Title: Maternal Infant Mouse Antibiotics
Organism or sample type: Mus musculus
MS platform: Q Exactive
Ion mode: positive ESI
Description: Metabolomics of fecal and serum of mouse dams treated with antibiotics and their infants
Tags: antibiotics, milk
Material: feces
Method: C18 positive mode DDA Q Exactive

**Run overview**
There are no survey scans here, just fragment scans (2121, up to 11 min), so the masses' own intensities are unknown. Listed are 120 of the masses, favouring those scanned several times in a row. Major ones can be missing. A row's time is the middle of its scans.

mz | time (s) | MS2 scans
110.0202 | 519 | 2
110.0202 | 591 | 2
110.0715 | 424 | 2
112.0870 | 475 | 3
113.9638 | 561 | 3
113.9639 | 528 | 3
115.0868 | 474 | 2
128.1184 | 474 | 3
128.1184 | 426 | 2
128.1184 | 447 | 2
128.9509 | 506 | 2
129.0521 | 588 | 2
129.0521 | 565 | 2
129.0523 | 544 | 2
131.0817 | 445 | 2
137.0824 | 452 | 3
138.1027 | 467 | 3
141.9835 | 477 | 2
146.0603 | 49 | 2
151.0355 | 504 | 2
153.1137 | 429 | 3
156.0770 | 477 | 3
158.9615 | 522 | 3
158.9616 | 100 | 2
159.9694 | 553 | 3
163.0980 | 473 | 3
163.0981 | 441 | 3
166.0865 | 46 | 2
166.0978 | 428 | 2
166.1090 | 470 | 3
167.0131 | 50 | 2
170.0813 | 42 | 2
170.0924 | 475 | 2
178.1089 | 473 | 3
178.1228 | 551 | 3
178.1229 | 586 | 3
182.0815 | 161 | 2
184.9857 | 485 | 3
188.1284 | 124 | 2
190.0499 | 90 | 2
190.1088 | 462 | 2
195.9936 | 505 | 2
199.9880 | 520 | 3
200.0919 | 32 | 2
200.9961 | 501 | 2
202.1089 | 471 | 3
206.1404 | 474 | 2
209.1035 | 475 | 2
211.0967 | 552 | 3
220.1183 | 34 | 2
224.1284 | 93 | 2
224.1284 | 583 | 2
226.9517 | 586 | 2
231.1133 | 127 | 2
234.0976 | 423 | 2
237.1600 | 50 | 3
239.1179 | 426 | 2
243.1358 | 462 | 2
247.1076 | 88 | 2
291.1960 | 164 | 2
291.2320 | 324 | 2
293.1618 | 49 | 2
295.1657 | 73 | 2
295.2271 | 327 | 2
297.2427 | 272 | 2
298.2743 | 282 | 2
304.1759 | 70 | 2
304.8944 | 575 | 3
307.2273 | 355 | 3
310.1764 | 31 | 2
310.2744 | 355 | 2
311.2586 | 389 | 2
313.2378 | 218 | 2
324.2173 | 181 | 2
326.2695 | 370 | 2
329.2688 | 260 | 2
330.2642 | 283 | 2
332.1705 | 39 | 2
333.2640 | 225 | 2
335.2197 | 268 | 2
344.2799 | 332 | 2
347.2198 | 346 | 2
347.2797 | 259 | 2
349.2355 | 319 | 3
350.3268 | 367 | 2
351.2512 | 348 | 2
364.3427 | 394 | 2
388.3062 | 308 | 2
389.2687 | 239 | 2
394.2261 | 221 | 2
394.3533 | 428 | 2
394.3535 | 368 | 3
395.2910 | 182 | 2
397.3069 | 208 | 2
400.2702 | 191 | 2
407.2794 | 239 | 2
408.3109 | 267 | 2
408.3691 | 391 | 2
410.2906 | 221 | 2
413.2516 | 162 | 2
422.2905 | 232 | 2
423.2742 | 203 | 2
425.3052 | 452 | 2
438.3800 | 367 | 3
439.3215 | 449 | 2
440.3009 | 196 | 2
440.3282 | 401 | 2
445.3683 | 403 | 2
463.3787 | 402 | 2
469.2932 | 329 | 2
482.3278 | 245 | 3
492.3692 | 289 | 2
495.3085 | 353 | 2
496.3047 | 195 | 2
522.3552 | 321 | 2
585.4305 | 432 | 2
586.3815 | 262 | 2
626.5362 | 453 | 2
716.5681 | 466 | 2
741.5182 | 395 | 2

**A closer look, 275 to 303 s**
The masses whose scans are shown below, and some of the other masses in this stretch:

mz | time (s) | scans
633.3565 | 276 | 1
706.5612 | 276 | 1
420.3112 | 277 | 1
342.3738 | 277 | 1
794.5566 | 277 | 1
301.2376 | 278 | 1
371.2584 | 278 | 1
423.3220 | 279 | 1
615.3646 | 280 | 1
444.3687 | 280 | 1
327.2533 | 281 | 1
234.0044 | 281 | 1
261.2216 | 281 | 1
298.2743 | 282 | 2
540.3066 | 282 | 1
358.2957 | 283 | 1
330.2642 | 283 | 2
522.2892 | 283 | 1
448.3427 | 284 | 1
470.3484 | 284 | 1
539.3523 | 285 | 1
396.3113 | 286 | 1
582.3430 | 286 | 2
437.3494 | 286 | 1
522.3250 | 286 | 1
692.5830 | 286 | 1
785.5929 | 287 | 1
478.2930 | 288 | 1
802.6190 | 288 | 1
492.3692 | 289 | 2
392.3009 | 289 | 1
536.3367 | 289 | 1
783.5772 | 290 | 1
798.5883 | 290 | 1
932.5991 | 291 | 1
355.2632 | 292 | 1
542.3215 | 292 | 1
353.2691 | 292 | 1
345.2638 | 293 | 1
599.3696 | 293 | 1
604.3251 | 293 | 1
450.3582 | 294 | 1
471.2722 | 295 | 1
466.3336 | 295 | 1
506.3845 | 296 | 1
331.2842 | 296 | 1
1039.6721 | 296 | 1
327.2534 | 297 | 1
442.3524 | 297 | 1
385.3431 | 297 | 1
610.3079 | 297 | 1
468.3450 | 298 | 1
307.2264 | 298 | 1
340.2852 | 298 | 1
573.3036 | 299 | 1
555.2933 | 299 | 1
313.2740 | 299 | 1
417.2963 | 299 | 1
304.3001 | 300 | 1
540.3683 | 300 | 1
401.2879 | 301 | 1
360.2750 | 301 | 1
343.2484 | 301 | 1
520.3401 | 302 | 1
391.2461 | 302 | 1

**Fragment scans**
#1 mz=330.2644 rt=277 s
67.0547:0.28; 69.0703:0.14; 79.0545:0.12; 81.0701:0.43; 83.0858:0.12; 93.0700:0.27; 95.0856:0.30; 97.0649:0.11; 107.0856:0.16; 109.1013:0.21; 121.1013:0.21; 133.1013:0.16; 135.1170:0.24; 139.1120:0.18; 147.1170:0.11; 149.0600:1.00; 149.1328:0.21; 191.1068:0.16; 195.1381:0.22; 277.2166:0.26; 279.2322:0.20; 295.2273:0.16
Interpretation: Composition C18H36NO4+; not identified further.
Annotated peaks: 67.0547: C5H7+; 69.0703: C5H9+; 79.0545: C6H7+; 81.0701: C6H9+; 83.0858: C6H11+; 93.0700: C7H9+; 95.0856: C7H11+; 97.0649: C6H9O+; 107.0856: C8H11+; 109.1013: C8H13+; 139.1120: C9H15O+ (C9H21NO3 lost); 147.1170: C11H15+; 149.0600: C9H9O2+; 149.1328: C11H17+; 277.2166: C18H29O2+ (2 H2O + NH3 lost); 295.2273: C18H31O3+ (H2O + NH3 lost)

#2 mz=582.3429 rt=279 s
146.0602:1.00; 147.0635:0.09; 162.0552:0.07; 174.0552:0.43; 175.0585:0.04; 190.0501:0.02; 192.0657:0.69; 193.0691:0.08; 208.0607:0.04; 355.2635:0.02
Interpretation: Tentative composition C34H48NO7+. Class: Steroids and steroid derivatives. A better scan would help confirm this.
Annotated peaks: 146.0602: C9H8NO+; 162.0552: C9H8NO2+; 174.0552: C10H8NO2+; 192.0657: C10H10NO3+; 208.0607: C10H10NO4+

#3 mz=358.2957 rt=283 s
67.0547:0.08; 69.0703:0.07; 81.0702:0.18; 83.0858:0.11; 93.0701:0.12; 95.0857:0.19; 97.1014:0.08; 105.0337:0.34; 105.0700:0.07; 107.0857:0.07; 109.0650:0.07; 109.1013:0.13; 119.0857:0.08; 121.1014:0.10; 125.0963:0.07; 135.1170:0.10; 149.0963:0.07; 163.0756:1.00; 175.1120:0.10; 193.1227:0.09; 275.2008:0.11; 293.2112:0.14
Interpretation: Tentative composition C20H40NO4+.
Annotated peaks: 67.0547: C5H7+; 69.0703: C5H9+; 81.0702: C6H9+; 83.0858: C6H11+; 93.0701: C7H9+; 95.0857: C7H11+; 97.1014: C7H13+; 105.0337: C7H5O+; 105.0700: C8H9+; 107.0857: C8H11+; 109.0650: C7H9O+; 109.1013: C8H13+; 119.0857: C9H11+; 125.0963: C8H13O+; 149.0963: C10H13O+; 163.0756: C10H11O2+; 175.1120: C12H15O+; 193.1227: C12H17O2+

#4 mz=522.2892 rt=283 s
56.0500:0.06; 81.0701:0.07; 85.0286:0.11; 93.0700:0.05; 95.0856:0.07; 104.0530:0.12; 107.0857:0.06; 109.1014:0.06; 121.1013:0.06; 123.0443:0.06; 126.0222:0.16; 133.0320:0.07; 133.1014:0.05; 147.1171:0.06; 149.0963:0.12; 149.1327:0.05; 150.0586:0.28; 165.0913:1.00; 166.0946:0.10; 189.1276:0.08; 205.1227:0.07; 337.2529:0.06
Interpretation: C28H44NO6S+; most likely C28H43NO6S as [M+H]+. No structure assigned.
Annotated peaks: 56.0500: C3H6N+; 81.0701: C6H9+; 85.0286: C4H5O2+; 93.0700: C7H9+; 95.0856: C7H11+; 104.0530: C4H10NS+; 107.0857: C8H11+; 109.1014: C8H13+; 123.0443: C7H7O2+; 126.0222: C2H8NO3S+; 133.0320: C5H9O2S+; 147.1171: C11H15+; 149.0963: C10H13O+; 149.1327: C11H17+; 150.0586: C5H12NO2S+; 165.0913: C10H13O2+; 189.1276: C13H17O+; 205.1227: C13H17O2+; 337.2529: C24H33O+ (C4H11NO5S lost)
Ranked candidates for C28H43NO6S [M+H]+: CC(=CCCC1(C)CCc2c(C)c(O)c(C)c(C)c2O1)CCC=C(C)CCC(=O)NCCS(=O)(=O)O (in silico) (0.19); something else (0.81)

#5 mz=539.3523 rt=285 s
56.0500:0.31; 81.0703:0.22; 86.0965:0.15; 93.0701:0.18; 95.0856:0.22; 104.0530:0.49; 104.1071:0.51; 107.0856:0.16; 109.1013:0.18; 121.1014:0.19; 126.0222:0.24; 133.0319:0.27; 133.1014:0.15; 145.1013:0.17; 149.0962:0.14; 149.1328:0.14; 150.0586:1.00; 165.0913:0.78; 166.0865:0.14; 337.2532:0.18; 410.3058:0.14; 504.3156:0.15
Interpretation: Tentative composition C29H51N2O5S+.
Annotated peaks: 56.0500: C3H6N+; 81.0703: C6H9+; 86.0965: C5H12N+; 93.0701: C7H9+; 95.0856: C7H11+; 104.0530: C4H10NS+; 104.1071: C5H14NO+; 107.0856: C8H11+; 109.1013: C8H13+; 126.0222: C2H8NO3S+; 133.0319: C5H9O2S+; 145.1013: C11H13+; 149.0962: C10H13O+; 149.1328: C11H17+; 150.0586: C5H12NO2S+; 165.0913: C10H13O2+; 166.0865: C9H12NO2+; 337.2532: C16H37N2O3S+; 410.3058: C27H40NO2+; 504.3156: C29H46NO4S+ (H2O + NH3 lost)

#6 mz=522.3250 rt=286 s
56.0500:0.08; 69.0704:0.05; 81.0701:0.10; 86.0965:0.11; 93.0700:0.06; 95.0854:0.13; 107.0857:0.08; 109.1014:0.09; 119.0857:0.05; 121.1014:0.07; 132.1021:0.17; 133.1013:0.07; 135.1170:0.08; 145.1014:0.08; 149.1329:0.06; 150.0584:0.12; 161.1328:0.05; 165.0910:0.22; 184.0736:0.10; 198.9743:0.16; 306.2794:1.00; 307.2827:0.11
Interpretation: Tentative composition C29H48NO5S+. Another ion of the same compound would help confirm this.
Annotated peaks: 56.0500: C3H6N+; 69.0704: C5H9+; 81.0701: C6H9+; 86.0965: C5H12N+; 93.0700: C7H9+; 95.0854: C7H11+; 107.0857: C8H11+; 109.1014: C8H13+; 119.0857: C9H11+; 132.1021: C6H14NO2+; 145.1014: C11H13+; 149.1329: C11H17+; 150.0584: C5H12NO2S+; 161.1328: C12H17+; 165.0910: C10H13O2+; 306.2794: C20H36NO+

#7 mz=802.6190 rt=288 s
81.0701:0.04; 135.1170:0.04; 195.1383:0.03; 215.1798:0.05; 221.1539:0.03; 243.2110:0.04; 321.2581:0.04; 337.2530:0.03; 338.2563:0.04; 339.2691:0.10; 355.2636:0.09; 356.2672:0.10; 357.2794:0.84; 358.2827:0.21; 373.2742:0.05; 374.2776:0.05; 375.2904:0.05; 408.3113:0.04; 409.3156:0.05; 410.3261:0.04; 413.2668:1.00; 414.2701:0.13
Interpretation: Composition C48H84NO8+; not identified further. Another ion of the same compound would help confirm this.

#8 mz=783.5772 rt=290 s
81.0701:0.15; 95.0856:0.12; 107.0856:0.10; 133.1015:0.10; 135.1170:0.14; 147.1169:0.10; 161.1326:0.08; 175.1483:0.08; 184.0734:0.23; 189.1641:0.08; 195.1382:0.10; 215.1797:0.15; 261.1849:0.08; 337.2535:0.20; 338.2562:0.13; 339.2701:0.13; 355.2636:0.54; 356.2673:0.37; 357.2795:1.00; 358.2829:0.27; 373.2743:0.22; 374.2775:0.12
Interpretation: Tentatively CC(CCC(=O)O)C1CCC2C3C(O)CC4CC(OC(=O)CCC(C)C5CCC6C7C(O)CC8CC(O)CCC8(C)C7CC(O)C56C)CCC4(C)C3CCC12C or a related isomer (C48H78O8, [M+H]+).
Annotated peaks: 81.0701: C6H9+; 95.0856: C7H11+; 107.0856: C8H11+; 147.1169: C11H15+; 161.1326: C12H17+; 175.1483: C13H19+; 189.1641: C14H21+; 195.1382: C12H19O2+; 215.1797: C16H23+; 261.1849: C17H25O2+; 337.2535: C24H33O+; 355.2636: C24H35O2+; 357.2795: C24H37O2+; 373.2743: C24H37O3+
Ranked candidates for C48H78O8 [M+H]+: CC(CCC(=O)O)C1CCC2C3C(O)CC4CC(OC(=O)CCC(C)C5CCC6C7C(O)CC8CC(O)CCC8(C)C7CC(O)C56C)CCC4(C)C3CCC12C (0.38); CC(CCC(=O)OC1CCC2(C)C(C1)CC(O)C1C2CC(O)C2(C)C(C(C)CCC(=O)O)CCC12)C1CCC2C3CCC4CC(O)CCC4(C)C3CC(O)C12C (0.10); CC(CCC(=O)OC1CCC2(C)C(C1)CC(O)C1C2CC(O)C2(C)C(C(C)CCC(=O)O)CCC12)C1CCC2C3C(O)CC4CC(O)CCC4(C)C3CCC12C (0.07); something else (0.45)

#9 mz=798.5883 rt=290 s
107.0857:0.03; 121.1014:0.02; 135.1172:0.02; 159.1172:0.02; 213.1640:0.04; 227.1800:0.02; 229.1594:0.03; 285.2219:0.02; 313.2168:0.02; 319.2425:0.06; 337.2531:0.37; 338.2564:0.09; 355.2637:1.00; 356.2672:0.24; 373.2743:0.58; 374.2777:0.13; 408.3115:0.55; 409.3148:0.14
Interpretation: Tentatively 7alpha-hydroxy-3-oxo-5beta-cholan-24-oate, CC(CCC(=O)O)C1CCC2C3C(O)CC4CC(=O)CCC4(C)C3CCC12C or a related isomer (C24H38O4, [2M+NH4]+). Class: Steroids and steroid derivatives. Another ion of the same compound would help confirm this.
Annotated peaks: 213.1640: C16H21+; 319.2425: C24H31+; 337.2531: C24H33O+; 355.2637: C24H35O2+; 373.2743: C24H37O3+; 408.3115: C24H42NO4+

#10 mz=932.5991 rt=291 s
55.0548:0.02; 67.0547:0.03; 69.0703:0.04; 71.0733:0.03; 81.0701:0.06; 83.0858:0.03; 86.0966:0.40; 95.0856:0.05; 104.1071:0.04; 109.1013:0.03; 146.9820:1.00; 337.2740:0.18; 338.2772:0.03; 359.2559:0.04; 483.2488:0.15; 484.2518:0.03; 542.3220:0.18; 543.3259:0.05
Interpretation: Low-mass fragments fit 95.0856 C7H11+, 86.0966 C5H12N+, 81.0701 C6H9+. No formula scored well. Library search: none.

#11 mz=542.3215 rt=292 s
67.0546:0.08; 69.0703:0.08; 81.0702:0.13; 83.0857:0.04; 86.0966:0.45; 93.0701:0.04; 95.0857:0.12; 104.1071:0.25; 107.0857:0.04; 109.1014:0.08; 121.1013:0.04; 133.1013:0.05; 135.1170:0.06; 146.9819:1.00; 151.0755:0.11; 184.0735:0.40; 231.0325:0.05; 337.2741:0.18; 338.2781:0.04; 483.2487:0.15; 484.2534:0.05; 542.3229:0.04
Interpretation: A weak lead: LPC 18:2, C26H50NO7P, [M+Na]+.
Annotated peaks: 67.0546: C5H7+; 69.0703: C5H9+; 81.0702: C6H9+; 86.0966: C5H12N+; 93.0701: C7H9+; 95.0857: C7H11+; 104.1071: C5H14NO+; 107.0857: C8H11+; 109.1014: C8H13+; 146.9819: C2H5NaO4P+; 151.0755: C9H11O2+; 337.2741: C21H37O3+; 483.2487: C23H41NaO7P+ (C3H9N lost); 542.3229: C26H50NNaO7P+ precursor

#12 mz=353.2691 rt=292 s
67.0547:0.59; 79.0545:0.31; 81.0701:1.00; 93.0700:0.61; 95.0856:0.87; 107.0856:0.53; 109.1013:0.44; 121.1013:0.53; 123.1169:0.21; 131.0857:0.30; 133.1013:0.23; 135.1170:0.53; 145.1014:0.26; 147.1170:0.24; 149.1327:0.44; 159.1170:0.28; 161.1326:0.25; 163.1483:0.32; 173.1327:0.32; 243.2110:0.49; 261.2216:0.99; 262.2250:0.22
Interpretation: A weak lead: MG 18:3, C21H36O4, [M+H]+.
Annotated peaks: 67.0547: C5H7+; 79.0545: C6H7+; 81.0701: C6H9+; 93.0700: C7H9+; 95.0856: C7H11+; 107.0856: C8H11+; 109.1013: C8H13+; 123.1169: C9H15+; 131.0857: C10H11+; 145.1014: C11H13+; 147.1170: C11H15+; 149.1327: C11H17+; 159.1170: C12H15+; 161.1326: C12H17+ (C9H20O4 lost); 163.1483: C12H19+ (C9H18O4 lost); 173.1327: C13H17+; 243.2110: C18H27+; 261.2216: C18H29O+ (C3H8O3 lost)

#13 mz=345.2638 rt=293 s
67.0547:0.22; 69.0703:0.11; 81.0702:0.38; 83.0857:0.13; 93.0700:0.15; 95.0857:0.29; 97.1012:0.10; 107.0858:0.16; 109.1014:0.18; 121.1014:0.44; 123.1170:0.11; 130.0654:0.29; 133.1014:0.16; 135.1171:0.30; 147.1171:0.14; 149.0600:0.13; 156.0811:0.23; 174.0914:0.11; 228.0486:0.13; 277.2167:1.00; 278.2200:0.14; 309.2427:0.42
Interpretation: A weak lead: FA 18:1;O3 methyl ester, C19H36O5, [M+H]+.
Annotated peaks: 67.0547: C5H7+; 69.0703: C5H9+; 81.0702: C6H9+; 83.0857: C6H11+; 93.0700: C7H9+; 95.0857: C7H11+; 97.1012: C7H13+; 107.0858: C8H11+; 109.1014: C8H13+; 123.1170: C9H15+; 147.1171: C11H15+; 149.0600: C9H9O2+; 277.2167: C18H29O2+; 309.2427: C19H33O3+ (2 H2O lost)

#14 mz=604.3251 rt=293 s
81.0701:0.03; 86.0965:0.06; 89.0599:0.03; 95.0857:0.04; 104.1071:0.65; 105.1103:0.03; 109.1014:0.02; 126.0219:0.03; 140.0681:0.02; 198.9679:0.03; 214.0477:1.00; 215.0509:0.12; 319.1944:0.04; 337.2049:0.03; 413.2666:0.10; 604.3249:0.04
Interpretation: C34H47NNaO7+; most likely C34H47NO7 as [M+Na]+. No structure assigned.
Annotated peaks: 86.0965: C5H12N+; 104.1071: C5H14NO+; 214.0477: C10H9NNaO3+; 413.2666: C24H38NaO4+ (C10H9NO3 lost); 604.3249: C34H47NNaO7+ precursor
Ranked candidates for C34H47NO7 [M+Na]+: CC(CCC(=O)O)C1CCC2C3C(O)CC4CC(OC(=O)CC5C(=O)Nc6ccccc65)CCC4(C)C3CC(O)C12C (in silico) (0.17); something else (0.83)

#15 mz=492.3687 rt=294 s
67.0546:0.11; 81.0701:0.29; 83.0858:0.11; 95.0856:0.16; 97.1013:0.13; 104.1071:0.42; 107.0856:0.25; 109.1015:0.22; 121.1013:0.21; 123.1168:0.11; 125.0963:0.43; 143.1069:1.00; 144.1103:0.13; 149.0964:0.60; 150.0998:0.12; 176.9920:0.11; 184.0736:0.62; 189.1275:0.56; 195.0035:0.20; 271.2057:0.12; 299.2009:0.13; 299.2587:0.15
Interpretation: Low-mass fragments fit 149.0964 C10H13O+, 143.1069 C8H15O2+, 125.0963 C8H13O+, 123.1168 C9H15+, 109.1015 C8H13+, 107.0856 C8H11+, 104.1071 C5H14NO+, 97.1013 C7H13+, 95.0856 C7H11+, 83.0858 C6H11+, 81.0701 C6H9+, 67.0546 C5H7+. No formula scored well. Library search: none.

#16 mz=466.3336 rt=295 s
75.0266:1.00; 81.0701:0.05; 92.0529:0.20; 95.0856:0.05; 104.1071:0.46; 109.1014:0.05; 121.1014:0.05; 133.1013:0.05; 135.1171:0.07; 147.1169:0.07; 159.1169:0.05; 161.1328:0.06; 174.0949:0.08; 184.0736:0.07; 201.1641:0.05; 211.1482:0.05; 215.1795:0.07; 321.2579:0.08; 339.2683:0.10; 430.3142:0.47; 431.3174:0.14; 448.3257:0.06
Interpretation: C27H48NO3S+; most likely C27H47NO3S as [M+H]+. No structure assigned. Class: Steroids and steroid derivatives.
Annotated peaks: 75.0266: C3H7S+; 81.0701: C6H9+; 92.0529: C3H10NS+; 95.0856: C7H11+; 104.1071: C5H14NO+; 109.1014: C8H13+; 147.1169: C11H15+; 159.1169: C12H15+; 161.1328: C12H17+; 174.0949: C8H16NOS+; 201.1641: C15H21+; 211.1482: C16H19+; 215.1795: C16H23+; 321.2579: C24H33+; 339.2683: C24H35O+; 430.3142: C27H44NOS+ (2 H2O lost); 448.3257: C27H46NO2S+ (H2O lost)
Ranked candidates for C27H47NO3S [M+H]+: CSCCNC(=O)CCC(C)C1CCC2C3CCC4CC(O)CCC4(C)C3CC(O)C12C (0.16); CSCCNC(=O)CCC(C)C1CCC2C3C(O)CC4CC(O)CCC4(C)C3CCC12C (0.11); CSCCNC(=O)CCC(C)C1CCC2C3CC(O)C4CC(O)CCC4(C)C3CCC12C (in silico) (0.03); something else (0.70)

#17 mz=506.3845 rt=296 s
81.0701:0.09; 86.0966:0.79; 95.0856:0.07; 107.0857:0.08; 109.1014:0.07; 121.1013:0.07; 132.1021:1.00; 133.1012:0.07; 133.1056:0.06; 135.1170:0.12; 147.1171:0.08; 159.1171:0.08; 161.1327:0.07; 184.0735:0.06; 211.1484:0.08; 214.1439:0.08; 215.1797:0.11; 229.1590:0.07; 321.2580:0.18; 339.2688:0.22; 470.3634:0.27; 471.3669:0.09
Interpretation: Likely leucinodeoxycholic acid, CC(C)CC(NC(=O)CCC(C)C1CCC2C3CCC4CC(O)CCC4(C)C3CC(O)C12C)C(=O)O or a close isomer (C30H51NO5, [M+H]+). Class: Steroids and steroid derivatives.
Annotated peaks: 81.0701: C6H9+; 86.0966: C5H12N+; 95.0856: C7H11+; 107.0857: C8H11+; 109.1014: C8H13+; 132.1021: C6H14NO2+; 147.1171: C11H15+; 159.1171: C12H15+; 161.1327: C12H17+; 211.1484: C16H19+; 214.1439: C11H20NO3+; 215.1797: C16H23+; 229.1590: C16H21O+; 470.3634: C30H48NO3+ (2 H2O lost)

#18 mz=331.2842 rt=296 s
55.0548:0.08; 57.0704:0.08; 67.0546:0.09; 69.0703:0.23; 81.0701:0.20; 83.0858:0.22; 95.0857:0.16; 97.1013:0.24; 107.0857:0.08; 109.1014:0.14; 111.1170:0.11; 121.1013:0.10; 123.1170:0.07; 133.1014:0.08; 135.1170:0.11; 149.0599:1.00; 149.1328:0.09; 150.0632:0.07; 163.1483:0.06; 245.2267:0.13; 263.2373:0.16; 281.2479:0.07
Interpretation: C19H39O4+; most likely C19H38O4 as [M+H]+. No structure assigned. Class: Fatty Acyls.
Annotated peaks: 55.0548: C4H7+; 57.0704: C4H9+; 67.0546: C5H7+; 69.0703: C5H9+; 81.0701: C6H9+; 83.0858: C6H11+; 95.0857: C7H11+; 97.1013: C7H13+; 107.0857: C8H11+; 109.1014: C8H13+; 111.1170: C8H15+; 123.1170: C9H15+; 149.1328: C11H17+; 163.1483: C12H19+; 245.2267: C18H29+; 263.2373: C18H31O+; 281.2479: C18H33O2+
Ranked candidates for C19H38O4 [M+H]+: methyl 9,18-dihydroxyoctadecanoate, COC(=O)CCCCCCCC(O)CCCCCCCCCO (0.14); methyl 10,18-dihydroxyoctadecanoate, COC(=O)CCCCCCCCC(O)CCCCCCCCO (0.13); methyl 9,10-dihydroxyoctadecanoate, CCCCCCCCC(O)C(O)CCCCCCCC(=O)OC (0.04); something else (0.69)

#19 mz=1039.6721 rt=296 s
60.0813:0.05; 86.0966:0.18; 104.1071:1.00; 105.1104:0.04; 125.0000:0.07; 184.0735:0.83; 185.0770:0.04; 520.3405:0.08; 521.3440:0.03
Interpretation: Tentative composition C52H101N2O14P2+. Class: Glycerophospholipids.
Annotated peaks: 60.0813: C3H10N+; 86.0966: C5H12N+; 104.1071: C5H14NO+; 125.0000: C2H6O4P+; 184.0735: C5H15NO4P+

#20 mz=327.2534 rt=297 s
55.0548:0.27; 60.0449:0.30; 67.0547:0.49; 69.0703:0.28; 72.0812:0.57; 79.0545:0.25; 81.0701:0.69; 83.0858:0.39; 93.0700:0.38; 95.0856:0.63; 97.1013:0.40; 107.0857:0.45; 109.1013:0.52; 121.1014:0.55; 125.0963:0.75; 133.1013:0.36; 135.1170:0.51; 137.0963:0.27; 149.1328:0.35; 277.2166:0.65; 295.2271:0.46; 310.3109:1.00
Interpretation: C19H35O4+; most likely C19H34O4 as [M+H]+. No structure assigned. Class: Fatty Acyls.
Annotated peaks: 55.0548: C4H7+; 67.0547: C5H7+; 69.0703: C5H9+; 79.0545: C6H7+; 81.0701: C6H9+; 83.0858: C6H11+; 93.0700: C7H9+; 95.0856: C7H11+; 97.1013: C7H13+; 107.0857: C8H11+; 109.1013: C8H13+; 125.0963: C8H13O+; 137.0963: C9H13O+ (C10H22O3 lost); 149.1328: C11H17+ (C8H18O4 lost); 277.2166: C18H29O2+; 295.2271: C18H31O3+ (CH4O lost)

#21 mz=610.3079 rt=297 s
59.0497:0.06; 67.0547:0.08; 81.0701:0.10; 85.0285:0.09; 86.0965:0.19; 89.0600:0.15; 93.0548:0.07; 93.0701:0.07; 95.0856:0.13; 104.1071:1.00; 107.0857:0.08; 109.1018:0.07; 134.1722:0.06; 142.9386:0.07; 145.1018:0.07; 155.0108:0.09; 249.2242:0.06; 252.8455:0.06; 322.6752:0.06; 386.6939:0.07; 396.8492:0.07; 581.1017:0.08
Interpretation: Tentative composition C27H48NO14+.
Annotated peaks: 59.0497: C3H7O+; 67.0547: C5H7+; 81.0701: C6H9+; 85.0285: C4H5O2+; 86.0965: C5H12N+; 89.0600: C4H9O2+; 93.0548: C3H9O3+; 93.0701: C7H9+; 95.0856: C7H11+; 104.1071: C5H14NO+; 107.0857: C8H11+; 109.1018: C8H13+; 145.1018: C11H13+

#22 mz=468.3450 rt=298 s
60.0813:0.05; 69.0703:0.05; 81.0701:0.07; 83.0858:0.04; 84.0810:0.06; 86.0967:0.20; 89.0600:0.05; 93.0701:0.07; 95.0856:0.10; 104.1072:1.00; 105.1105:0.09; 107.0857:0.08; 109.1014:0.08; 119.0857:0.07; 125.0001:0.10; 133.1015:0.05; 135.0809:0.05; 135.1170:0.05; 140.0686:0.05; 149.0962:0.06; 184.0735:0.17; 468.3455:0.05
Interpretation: Probably LPC O-15:0, C23H50NO6P, as [M+H]+.
Annotated peaks: 60.0813: C3H10N+; 69.0703: C5H9+; 81.0701: C6H9+; 83.0858: C6H11+; 84.0810: C5H10N+; 86.0967: C5H12N+; 93.0701: C7H9+; 95.0856: C7H11+; 104.1072: C5H14NO+; 107.0857: C8H11+; 109.1014: C8H13+; 119.0857: C9H11+; 125.0001: C2H6O4P+; 135.0809: C9H11O+; 149.0962: C10H13O+; 184.0735: C5H15NO4P+; 468.3455: C23H51NO6P+ precursor

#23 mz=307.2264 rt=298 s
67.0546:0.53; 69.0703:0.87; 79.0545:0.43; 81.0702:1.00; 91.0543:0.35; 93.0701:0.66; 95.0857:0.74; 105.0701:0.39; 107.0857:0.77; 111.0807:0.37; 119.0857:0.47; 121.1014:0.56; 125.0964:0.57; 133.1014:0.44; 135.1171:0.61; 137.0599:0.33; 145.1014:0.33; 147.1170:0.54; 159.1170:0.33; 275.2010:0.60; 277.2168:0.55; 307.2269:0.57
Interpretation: Tentative composition C19H31O3+. A better scan would help confirm this.
Annotated peaks: 67.0546: C5H7+; 69.0703: C5H9+; 79.0545: C6H7+; 81.0702: C6H9+; 91.0543: C7H7+; 93.0701: C7H9+; 95.0857: C7H11+; 105.0701: C8H9+; 107.0857: C8H11+; 111.0807: C7H11O+ (C12H20O2 lost); 119.0857: C9H11+ (C10H20O3 lost); 125.0964: C8H13O+ (C11H18O2 lost); 137.0599: C8H9O2+ (C11H22O lost); 145.1014: C11H13+ (C8H18O3 lost); 147.1170: C11H15+ (C8H16O3 lost); 159.1170: C12H15+ (C7H16O3 lost); 275.2010: C18H27O2+ (CH4O lost); 277.2168: C18H29O2+ (CH2O lost); 307.2269: C19H31O3+ precursor

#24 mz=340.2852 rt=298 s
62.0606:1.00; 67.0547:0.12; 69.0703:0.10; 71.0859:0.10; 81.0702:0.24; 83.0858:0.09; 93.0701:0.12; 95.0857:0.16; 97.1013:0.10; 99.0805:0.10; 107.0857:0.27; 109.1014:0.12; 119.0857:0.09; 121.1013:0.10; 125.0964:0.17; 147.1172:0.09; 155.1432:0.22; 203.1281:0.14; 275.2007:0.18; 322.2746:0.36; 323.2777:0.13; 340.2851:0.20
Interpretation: C20H38NO3+; most likely C20H37NO3 as [M+H]+. No structure assigned.
Annotated peaks: 62.0606: C2H8NO+; 67.0547: C5H7+; 69.0703: C5H9+; 71.0859: C5H11+; 81.0702: C6H9+; 83.0858: C6H11+; 93.0701: C7H9+; 95.0857: C7H11+; 97.1013: C7H13+; 99.0805: C6H11O+; 107.0857: C8H11+; 109.1014: C8H13+; 119.0857: C9H11+; 125.0964: C8H13O+; 147.1172: C11H15+; 155.1432: C10H19O+ (C10H19NO2 lost); 322.2746: C20H36NO2+ (H2O lost); 340.2851: C20H38NO3+ precursor

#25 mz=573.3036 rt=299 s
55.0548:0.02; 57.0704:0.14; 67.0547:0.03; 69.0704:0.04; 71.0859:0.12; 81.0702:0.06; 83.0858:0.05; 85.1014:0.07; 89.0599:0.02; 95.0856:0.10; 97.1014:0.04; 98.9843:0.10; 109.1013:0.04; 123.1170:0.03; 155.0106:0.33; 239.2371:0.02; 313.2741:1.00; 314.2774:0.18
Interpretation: Probably LPI 16:0, C25H49O12P, as [M+H]+.
Annotated peaks: 57.0704: C4H9+; 71.0859: C5H11+; 81.0702: C6H9+; 83.0858: C6H11+; 85.1014: C6H13+; 95.0856: C7H11+; 97.1014: C7H13+; 98.9843: H4O4P+; 109.1013: C8H13+; 155.0106: C3H8O5P+; 313.2741: C19H37O3+

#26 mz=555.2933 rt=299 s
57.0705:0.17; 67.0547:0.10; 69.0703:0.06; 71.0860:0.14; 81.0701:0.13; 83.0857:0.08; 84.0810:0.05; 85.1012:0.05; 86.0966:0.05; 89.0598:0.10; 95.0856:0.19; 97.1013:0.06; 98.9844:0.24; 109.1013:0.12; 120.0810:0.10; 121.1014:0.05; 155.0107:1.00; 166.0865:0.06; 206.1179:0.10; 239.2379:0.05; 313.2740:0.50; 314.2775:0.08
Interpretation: Comes out with scan 25, and the two masses fit one molecule, C25H49O12P, as [M+H]+ there and [M+H-H2O]+ here. From this scan alone: Low-mass fragments fit 120.0810 C8H10N+, 109.1013 C8H13+, 97.1013 C7H13+, 95.0856 C7H11+, 89.0598 C4H9O2+, 86.0966 C5H12N+, 85.1012 C6H13+, 84.0810 C5H10N+, 83.0857 C6H11+, 81.0701 C6H9+, 71.0860 C5H11+, 69.0703 C5H9+, 67.0547 C5H7+, 57.0705 C4H9+. No formula scored well. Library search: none.

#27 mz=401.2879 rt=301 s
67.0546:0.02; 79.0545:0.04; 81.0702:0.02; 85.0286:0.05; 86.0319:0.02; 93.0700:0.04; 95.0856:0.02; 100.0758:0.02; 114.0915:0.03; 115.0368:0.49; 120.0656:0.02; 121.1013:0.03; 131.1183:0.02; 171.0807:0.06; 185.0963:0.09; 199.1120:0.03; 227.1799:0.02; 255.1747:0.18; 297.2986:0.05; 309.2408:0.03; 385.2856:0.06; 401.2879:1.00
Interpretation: Tentative composition C20H42NaO6+. A better scan would help confirm this.
Annotated peaks: 67.0546: C5H7+; 79.0545: C6H7+; 85.0286: C4H5O2+; 93.0700: C7H9+; 115.0368: C3H8NaO3+; 309.2408: C17H34NaO3+ (C3H8O3 lost); 401.2879: C20H42NaO6+ precursor

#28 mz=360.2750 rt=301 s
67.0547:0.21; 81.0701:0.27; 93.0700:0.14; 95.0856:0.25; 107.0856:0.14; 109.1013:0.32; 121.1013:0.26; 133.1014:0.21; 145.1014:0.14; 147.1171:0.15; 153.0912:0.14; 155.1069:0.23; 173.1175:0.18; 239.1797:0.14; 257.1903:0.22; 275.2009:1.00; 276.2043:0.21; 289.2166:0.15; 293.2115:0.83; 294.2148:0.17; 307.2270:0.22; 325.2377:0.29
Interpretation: A weak lead: FA 18:2;O3 methyl ester, C19H34O5, [M+NH4]+.
Annotated peaks: 67.0547: C5H7+; 81.0701: C6H9+; 93.0700: C7H9+; 95.0856: C7H11+; 107.0856: C8H11+; 109.1013: C8H13+; 145.1014: C11H13+; 147.1171: C11H15+; 153.0912: C9H13O2+; 155.1069: C9H15O2+; 173.1175: C9H17O3+ (C10H21NO2 lost); 257.1903: C18H25O+; 275.2009: C18H27O2+; 289.2166: C19H29O2+; 293.2115: C18H29O3+; 307.2270: C19H31O3+ (2 H2O + NH3 lost); 325.2377: C19H33O4+ (H2O + NH3 lost)

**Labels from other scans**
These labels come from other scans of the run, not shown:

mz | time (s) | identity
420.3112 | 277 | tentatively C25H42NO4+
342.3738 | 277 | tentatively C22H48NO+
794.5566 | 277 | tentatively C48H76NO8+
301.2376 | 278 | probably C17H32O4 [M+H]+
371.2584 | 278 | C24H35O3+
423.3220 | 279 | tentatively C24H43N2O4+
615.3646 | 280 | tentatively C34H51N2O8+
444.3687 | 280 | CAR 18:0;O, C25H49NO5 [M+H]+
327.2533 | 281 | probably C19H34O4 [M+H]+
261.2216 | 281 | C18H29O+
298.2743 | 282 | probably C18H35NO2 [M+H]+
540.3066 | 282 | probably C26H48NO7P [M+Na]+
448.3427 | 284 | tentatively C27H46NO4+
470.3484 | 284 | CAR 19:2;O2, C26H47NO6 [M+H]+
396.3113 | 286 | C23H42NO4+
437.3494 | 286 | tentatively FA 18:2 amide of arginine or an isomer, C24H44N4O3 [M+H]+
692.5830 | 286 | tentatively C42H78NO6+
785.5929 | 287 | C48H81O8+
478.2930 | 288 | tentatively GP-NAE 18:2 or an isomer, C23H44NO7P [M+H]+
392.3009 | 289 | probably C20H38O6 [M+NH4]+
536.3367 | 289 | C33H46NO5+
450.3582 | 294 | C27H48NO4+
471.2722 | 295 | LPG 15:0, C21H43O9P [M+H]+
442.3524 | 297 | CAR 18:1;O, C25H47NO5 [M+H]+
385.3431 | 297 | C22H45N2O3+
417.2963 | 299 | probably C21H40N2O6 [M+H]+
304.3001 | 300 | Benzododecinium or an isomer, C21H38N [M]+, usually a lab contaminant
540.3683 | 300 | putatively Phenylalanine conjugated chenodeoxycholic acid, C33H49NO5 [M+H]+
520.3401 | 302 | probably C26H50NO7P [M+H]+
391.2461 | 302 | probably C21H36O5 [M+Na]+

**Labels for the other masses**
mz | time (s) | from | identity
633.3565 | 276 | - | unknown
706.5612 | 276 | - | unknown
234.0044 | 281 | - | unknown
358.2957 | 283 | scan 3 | tentatively C20H40NO4+
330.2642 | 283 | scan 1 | C18H36NO4+
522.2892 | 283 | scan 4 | probably C28H43NO6S [M+H]+
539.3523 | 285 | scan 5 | tentatively C29H51N2O5S+
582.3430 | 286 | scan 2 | tentatively C34H48NO7+
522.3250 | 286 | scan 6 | tentatively C29H48NO5S+
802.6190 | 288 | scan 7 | probably C48H84NO8+
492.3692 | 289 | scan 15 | unknown
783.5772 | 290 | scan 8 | tentatively CC(CCC(=O)O)C1CCC2C3C(O)CC4CC(OC(=O)CCC(C)C5CCC6C7C(O)CC8CC(O)CCC8(C)C7CC(O)C56C)CCC4(C)C3CCC12C or an isomer, C48H78O8 [M+H]+
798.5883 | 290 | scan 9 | tentatively 7alpha-hydroxy-3-oxo-5beta-cholan-24-oate or an isomer, C24H38O4 [2M+NH4]+
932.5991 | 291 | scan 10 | unknown
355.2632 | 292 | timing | probably [M+H-2H2O]+ of the molecule that gives 798.5883 (tentatively 7alpha-hydroxy-3-oxo-5beta-cholan-24-oate or an isomer)
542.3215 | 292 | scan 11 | tentatively LPC 18:2, C26H50NO7P [M+Na]+
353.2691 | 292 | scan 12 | tentatively MG 18:3, C21H36O4 [M+H]+
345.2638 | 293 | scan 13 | tentatively FA 18:1;O3 methyl ester, C19H36O5 [M+H]+
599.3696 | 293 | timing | probably [M+NH4]+ of the molecule that gives 604.3251 (C34H47NO7)
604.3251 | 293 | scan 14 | probably C34H47NO7 [M+Na]+
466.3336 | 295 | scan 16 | probably C27H47NO3S [M+H]+
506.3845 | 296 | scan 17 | likely leucinodeoxycholic acid or an isomer, C30H51NO5 [M+H]+
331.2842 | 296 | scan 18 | probably C19H38O4 [M+H]+
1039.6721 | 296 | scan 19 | tentatively C52H101N2O14P2+
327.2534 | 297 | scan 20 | probably C19H34O4 [M+H]+
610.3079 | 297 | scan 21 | tentatively C27H48NO14+
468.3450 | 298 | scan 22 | likely LPC O-15:0, C23H50NO6P [M+H]+
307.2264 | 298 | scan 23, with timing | probably [M+H-2H2O]+ of the molecule that gives 360.2750 (tentatively FA 18:2;O3 methyl ester)
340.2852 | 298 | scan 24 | probably C20H37NO3 [M+H]+
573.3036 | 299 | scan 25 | likely LPI 16:0, C25H49O12P [M+H]+
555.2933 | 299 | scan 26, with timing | probably [M+H-H2O]+ of the molecule that gives 573.3036 (likely LPI 16:0)
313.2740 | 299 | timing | probably [M+H-H2O]+ of the molecule that gives 331.2842 (C19H38O4)
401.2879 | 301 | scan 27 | tentatively C20H42NaO6+
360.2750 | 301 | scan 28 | tentatively FA 18:2;O3 methyl ester, C19H34O5 [M+NH4]+
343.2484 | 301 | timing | probably [M+H]+ of the molecule that gives 360.2750 (tentatively FA 18:2;O3 methyl ester)

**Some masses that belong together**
- At 290 s, 2 masses probably come from one molecule, tentatively 7alpha-hydroxy-3-oxo-5beta-cholan-24-oate or an isomer (C24H38O4): 798.5883 [2M+NH4]+ and 355.2632 [M+H-2H2O]+.
- At 293 s, 2 masses probably come from one molecule, C34H47NO7: 604.3251 [M+Na]+ and 599.3696 [M+NH4]+.
- At 296 s, 2 masses probably come from one molecule, C19H38O4: 331.2842 [M+H]+ and 313.2740 [M+H-H2O]+.
- At 299 s, 2 masses probably come from one molecule, likely LPI 16:0 (C25H49O12P): 573.3036 [M+H]+ and 555.2933 [M+H-H2O]+.
- At 301 s, 3 masses probably come from one molecule, tentatively FA 18:2;O3 methyl ester (C19H34O5): 360.2750 [M+NH4]+, 343.2484 [M+H]+ and 307.2264 [M+H-2H2O]+.